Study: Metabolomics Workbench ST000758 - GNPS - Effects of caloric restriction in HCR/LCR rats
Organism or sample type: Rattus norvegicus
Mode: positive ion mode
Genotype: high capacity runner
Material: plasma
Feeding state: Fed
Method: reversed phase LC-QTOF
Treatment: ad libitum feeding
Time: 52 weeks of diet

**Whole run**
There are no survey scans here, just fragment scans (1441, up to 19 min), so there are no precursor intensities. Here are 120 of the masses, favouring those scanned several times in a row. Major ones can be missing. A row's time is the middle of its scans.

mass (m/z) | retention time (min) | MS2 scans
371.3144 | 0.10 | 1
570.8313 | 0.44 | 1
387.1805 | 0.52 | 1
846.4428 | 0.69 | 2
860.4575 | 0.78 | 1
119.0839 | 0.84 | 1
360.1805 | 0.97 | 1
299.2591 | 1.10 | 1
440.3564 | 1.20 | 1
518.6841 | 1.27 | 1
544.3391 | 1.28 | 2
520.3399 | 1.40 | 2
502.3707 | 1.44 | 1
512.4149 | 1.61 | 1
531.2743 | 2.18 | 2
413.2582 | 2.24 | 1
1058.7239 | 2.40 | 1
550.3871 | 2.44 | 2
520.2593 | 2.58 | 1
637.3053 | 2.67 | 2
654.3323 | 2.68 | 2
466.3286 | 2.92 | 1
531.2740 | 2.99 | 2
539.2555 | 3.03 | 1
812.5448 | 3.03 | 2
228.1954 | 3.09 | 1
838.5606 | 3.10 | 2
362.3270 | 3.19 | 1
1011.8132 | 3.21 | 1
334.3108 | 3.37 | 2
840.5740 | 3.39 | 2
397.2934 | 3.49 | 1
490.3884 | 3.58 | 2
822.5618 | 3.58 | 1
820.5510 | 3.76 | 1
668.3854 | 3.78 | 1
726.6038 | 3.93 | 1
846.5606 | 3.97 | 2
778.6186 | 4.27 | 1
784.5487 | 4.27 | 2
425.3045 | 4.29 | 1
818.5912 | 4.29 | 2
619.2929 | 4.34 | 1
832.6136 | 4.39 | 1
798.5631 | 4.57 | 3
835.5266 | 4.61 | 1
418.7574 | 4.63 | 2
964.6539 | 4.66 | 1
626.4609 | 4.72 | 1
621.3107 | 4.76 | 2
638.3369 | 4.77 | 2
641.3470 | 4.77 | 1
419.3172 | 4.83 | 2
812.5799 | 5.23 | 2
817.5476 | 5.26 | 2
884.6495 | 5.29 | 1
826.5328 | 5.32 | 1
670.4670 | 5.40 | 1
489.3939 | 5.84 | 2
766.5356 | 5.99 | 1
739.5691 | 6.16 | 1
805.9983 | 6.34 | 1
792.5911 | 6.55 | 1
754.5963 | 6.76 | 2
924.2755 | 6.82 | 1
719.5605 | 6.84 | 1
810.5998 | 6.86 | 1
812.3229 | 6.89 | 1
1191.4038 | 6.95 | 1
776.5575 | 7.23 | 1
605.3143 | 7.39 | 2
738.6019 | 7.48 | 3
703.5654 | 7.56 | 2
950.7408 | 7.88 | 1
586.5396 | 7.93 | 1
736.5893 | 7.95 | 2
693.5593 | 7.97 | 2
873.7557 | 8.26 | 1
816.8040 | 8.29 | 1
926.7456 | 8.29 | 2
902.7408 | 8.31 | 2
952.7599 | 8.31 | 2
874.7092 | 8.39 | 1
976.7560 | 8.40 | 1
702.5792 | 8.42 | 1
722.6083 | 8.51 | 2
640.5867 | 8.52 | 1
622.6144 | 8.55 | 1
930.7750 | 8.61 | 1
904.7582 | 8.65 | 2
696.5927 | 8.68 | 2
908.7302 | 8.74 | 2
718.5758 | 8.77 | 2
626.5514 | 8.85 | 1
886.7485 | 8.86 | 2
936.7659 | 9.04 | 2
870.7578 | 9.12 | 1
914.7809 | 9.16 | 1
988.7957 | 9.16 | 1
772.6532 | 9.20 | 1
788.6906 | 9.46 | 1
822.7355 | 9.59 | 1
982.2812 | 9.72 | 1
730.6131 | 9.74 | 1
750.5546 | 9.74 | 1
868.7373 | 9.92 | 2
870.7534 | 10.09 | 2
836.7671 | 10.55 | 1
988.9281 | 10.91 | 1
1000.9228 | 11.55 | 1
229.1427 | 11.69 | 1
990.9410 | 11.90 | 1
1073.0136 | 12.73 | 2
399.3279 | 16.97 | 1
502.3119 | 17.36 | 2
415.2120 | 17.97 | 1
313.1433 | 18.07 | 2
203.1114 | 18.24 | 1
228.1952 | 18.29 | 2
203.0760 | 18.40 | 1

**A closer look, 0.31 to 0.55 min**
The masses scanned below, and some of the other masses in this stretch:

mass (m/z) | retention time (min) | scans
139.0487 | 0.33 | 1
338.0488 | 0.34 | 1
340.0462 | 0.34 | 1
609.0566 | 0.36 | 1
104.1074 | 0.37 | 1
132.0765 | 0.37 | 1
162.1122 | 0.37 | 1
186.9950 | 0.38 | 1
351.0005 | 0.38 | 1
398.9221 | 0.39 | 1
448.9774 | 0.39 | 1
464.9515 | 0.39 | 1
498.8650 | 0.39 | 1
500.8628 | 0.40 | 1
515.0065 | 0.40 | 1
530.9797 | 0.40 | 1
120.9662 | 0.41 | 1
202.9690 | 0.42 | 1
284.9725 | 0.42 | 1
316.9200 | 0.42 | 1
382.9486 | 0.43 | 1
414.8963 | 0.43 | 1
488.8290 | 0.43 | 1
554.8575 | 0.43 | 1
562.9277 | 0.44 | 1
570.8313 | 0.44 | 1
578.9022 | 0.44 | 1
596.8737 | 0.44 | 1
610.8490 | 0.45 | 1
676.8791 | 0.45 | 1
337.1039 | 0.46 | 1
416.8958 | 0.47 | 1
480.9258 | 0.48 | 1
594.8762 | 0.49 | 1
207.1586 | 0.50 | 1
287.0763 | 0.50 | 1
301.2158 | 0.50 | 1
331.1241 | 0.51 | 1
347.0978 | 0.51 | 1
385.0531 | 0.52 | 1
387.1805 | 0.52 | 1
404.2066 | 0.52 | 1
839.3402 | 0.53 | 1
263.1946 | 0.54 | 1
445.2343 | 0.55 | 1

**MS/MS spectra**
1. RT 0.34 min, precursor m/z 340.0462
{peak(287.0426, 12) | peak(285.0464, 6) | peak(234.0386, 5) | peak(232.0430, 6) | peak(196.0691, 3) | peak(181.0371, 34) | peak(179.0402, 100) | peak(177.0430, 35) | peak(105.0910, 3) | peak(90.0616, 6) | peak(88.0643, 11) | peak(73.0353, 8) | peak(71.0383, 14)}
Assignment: Tentative formulas, best first: C12H15NNaO7S+ 0.25.

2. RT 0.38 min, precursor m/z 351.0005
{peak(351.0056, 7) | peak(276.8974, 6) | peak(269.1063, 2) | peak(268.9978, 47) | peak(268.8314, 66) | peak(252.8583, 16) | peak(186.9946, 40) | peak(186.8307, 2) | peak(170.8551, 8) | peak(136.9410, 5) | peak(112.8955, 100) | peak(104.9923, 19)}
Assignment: Reads as inorganic or metal-containing ion.

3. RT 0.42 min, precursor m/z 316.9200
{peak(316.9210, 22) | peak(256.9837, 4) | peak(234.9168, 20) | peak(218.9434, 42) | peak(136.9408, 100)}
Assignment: Probably not a sample metabolite as such: salt cluster ion, C4H9O8PNaK2+.

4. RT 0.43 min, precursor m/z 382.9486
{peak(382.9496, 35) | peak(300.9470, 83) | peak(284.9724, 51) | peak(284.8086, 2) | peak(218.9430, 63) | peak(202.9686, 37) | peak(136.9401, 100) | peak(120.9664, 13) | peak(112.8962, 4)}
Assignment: Reads as inorganic or metal-containing ion.

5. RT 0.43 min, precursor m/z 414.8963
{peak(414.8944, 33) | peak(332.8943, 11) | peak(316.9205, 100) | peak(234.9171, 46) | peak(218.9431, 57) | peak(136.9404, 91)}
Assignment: Reads as inorganic or metal-containing ion.

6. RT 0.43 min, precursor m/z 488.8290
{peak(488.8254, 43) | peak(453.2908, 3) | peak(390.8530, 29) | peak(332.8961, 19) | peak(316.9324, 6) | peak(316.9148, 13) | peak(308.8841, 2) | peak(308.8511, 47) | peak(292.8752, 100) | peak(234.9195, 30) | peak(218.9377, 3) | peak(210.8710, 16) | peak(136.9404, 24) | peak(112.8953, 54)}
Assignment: Reads as inorganic or metal-containing ion.

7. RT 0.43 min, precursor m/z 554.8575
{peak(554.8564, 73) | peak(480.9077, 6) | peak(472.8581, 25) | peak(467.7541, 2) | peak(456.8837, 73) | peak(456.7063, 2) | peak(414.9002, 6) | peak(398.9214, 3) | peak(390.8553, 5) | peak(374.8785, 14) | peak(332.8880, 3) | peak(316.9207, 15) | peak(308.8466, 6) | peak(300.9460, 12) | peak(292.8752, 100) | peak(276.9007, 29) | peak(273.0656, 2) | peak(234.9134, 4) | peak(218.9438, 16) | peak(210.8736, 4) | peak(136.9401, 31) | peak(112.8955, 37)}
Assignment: Reads as inorganic or metal-containing ion.

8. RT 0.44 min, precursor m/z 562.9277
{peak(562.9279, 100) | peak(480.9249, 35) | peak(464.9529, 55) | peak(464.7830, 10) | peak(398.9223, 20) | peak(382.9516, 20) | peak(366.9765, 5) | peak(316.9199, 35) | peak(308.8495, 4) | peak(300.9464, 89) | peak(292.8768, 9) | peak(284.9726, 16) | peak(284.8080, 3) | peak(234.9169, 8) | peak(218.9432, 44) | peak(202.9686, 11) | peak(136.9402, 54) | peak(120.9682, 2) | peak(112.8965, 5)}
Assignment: Reads as inorganic or metal-containing ion.

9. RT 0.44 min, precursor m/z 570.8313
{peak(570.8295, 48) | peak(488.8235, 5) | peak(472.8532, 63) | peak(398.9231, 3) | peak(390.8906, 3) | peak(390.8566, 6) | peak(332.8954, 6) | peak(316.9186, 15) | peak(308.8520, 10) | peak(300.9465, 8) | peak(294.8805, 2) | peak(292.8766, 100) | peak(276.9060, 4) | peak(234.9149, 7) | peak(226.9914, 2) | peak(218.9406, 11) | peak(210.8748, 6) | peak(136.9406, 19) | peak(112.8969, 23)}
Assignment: Reads as inorganic or metal-containing ion.

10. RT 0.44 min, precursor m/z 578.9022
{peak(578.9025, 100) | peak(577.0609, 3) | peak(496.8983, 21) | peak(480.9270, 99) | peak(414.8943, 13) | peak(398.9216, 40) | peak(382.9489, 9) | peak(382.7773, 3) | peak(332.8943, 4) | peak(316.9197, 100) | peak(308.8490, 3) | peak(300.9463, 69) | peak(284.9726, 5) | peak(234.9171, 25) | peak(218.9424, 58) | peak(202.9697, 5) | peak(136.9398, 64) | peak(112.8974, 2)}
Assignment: Reads as inorganic or metal-containing ion.

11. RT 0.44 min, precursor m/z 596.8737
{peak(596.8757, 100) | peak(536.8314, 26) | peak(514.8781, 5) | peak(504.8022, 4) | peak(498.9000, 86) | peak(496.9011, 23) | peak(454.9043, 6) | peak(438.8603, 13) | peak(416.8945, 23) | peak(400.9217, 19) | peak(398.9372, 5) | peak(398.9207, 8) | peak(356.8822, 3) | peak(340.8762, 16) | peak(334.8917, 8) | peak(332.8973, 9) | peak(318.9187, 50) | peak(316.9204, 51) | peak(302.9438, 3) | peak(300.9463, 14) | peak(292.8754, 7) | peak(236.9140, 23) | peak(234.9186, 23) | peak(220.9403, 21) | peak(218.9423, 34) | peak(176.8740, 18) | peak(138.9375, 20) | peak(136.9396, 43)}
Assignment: Reads as inorganic or metal-containing ion.

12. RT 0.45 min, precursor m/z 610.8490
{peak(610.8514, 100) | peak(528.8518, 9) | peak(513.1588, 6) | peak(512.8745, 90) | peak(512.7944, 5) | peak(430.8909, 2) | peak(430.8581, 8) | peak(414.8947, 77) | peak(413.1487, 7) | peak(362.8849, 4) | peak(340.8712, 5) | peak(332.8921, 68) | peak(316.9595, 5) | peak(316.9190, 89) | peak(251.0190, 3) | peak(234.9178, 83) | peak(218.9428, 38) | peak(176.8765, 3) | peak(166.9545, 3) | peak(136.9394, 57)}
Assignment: Reads as inorganic or metal-containing ion.

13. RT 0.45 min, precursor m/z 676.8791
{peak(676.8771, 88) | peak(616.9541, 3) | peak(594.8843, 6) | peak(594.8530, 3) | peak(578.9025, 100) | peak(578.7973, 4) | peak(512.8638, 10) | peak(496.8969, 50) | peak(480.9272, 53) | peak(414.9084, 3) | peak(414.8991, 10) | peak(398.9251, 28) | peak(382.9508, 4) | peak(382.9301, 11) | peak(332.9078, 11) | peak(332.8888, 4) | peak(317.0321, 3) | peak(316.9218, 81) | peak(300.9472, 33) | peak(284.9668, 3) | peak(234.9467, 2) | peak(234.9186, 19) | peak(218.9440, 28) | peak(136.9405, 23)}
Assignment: Reads as inorganic or metal-containing ion.

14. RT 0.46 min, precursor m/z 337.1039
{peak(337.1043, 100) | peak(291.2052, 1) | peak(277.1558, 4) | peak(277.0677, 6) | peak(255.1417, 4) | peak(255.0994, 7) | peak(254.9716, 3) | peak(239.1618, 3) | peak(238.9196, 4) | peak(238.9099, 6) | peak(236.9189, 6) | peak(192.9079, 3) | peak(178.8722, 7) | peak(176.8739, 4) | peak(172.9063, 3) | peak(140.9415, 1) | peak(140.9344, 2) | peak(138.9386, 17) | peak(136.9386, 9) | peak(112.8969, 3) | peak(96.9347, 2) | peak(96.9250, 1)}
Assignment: Ion formula probably C18H18NaO5+. This ion alone may not settle the call.

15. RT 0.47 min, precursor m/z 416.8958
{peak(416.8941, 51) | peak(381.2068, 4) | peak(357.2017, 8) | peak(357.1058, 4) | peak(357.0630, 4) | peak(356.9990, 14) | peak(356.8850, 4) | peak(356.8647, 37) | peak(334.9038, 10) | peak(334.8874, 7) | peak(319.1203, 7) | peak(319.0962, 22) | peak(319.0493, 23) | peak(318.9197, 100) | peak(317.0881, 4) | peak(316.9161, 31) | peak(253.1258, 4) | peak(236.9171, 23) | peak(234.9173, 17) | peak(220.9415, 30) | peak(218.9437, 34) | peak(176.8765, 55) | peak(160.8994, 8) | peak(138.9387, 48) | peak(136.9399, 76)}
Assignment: Reads as inorganic or metal-containing ion.

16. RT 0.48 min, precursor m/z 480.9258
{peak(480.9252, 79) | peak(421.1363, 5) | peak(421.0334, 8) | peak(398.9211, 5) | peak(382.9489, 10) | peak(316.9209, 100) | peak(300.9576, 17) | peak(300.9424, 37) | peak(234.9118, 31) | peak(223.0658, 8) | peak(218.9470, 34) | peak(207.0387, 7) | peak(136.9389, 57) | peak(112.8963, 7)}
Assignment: Reads as inorganic or metal-containing ion.

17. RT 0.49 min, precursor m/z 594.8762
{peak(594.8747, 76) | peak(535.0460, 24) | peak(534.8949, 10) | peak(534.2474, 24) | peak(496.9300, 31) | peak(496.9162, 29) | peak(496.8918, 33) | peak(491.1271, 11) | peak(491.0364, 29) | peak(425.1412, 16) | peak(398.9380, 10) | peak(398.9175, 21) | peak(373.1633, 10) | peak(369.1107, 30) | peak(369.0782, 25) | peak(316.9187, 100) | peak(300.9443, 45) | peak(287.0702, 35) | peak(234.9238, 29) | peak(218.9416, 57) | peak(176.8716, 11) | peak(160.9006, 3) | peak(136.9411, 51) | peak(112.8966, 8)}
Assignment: Reads as inorganic or metal-containing ion.

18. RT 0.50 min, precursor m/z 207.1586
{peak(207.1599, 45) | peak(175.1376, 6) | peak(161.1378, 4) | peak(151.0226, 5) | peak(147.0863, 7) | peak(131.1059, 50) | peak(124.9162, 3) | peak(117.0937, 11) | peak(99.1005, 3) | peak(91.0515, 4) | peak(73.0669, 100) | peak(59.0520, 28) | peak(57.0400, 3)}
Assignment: Ion formula probably C10H23O4+. A better scan would help confirm this. Some main peaks are unassigned, so the spectrum may be mixed.

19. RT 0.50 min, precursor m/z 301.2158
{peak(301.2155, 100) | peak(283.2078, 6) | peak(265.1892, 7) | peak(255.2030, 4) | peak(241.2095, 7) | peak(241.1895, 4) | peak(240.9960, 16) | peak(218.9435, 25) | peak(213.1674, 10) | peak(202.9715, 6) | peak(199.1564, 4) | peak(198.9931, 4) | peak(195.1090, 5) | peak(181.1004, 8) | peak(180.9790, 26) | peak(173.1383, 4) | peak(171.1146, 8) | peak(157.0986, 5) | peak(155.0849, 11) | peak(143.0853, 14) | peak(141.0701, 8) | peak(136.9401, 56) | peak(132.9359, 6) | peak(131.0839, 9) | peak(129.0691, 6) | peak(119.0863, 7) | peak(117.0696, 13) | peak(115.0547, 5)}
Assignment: Ion formula probably C20H29O2+.

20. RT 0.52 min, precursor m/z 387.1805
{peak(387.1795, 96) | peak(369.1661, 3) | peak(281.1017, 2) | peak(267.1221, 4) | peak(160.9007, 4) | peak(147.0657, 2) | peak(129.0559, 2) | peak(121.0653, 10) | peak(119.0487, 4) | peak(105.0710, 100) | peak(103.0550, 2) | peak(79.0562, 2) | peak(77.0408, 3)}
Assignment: Likely formula C22H26O6 ([M+H]+, ion C22H27O6+). A better scan would help confirm this.
Peak formulas, by exact mass:
105.0710: C8H9+
121.0653: C8H9O+
387.1795: C22H27O6+ (precursor)
Candidates for C22H26O6 [M+H]+, with the chance of each:
Cc1ccc(C2OC3COC(c4ccc(C)cc4)OC3C(C(O)CO)O2)cc1, p=0.46
Cc1ccc(C2OCC(C3OC(c4ccc(C)cc4)OC3C(O)CO)O2)cc1, p=0.05
Cc1ccc(C2OCC(C(O)C(O)C3COC(c4ccc(C)cc4)O3)O2)cc1, p=0.03
none of these, p=0.46

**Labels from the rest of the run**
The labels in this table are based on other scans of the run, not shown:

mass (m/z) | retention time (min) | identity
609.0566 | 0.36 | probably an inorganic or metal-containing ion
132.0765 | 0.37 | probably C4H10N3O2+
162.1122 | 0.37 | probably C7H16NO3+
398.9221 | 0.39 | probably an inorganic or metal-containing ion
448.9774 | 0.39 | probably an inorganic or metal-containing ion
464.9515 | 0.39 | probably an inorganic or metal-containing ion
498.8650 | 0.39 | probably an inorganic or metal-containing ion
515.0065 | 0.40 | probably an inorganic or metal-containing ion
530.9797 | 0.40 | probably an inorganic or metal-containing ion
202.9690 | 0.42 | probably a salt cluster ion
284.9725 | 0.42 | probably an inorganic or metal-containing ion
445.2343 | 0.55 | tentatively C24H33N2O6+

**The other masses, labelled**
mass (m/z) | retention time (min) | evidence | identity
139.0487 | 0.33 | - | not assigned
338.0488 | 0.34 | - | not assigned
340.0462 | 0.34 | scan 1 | not assigned
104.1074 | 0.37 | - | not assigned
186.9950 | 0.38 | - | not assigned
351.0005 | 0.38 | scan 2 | probably an inorganic or metal-containing ion
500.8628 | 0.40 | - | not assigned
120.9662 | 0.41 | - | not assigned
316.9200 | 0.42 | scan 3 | probably a salt cluster ion
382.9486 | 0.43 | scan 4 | probably an inorganic or metal-containing ion
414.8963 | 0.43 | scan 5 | probably an inorganic or metal-containing ion
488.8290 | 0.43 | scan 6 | probably an inorganic or metal-containing ion
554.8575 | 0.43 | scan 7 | probably an inorganic or metal-containing ion
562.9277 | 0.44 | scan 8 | probably an inorganic or metal-containing ion
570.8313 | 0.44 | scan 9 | probably an inorganic or metal-containing ion
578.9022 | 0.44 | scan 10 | probably an inorganic or metal-containing ion
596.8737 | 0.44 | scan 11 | probably an inorganic or metal-containing ion
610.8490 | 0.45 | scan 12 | probably an inorganic or metal-containing ion
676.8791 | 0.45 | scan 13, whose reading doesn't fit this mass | not assigned
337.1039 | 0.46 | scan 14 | tentatively C18H18NaO5+
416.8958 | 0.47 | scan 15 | probably an inorganic or metal-containing ion
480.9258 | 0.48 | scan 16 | probably an inorganic or metal-containing ion
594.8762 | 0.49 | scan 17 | probably an inorganic or metal-containing ion
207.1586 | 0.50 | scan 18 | tentatively C10H23O4+ (the spectrum may be mixed)
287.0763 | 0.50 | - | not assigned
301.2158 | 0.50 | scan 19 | tentatively C20H29O2+
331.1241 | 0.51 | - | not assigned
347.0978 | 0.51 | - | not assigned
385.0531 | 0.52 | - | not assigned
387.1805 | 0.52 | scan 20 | probably C22H26O6 [M+H]+
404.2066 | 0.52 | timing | probably [M+NH4]+ of the molecule that gives 387.1805 (C22H26O6)
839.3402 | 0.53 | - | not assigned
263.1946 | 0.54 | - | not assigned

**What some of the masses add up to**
- At 0.52 min, 2 masses probably come from one molecule, C22H26O6: 387.1805 [M+H]+ and 404.2066 [M+NH4]+.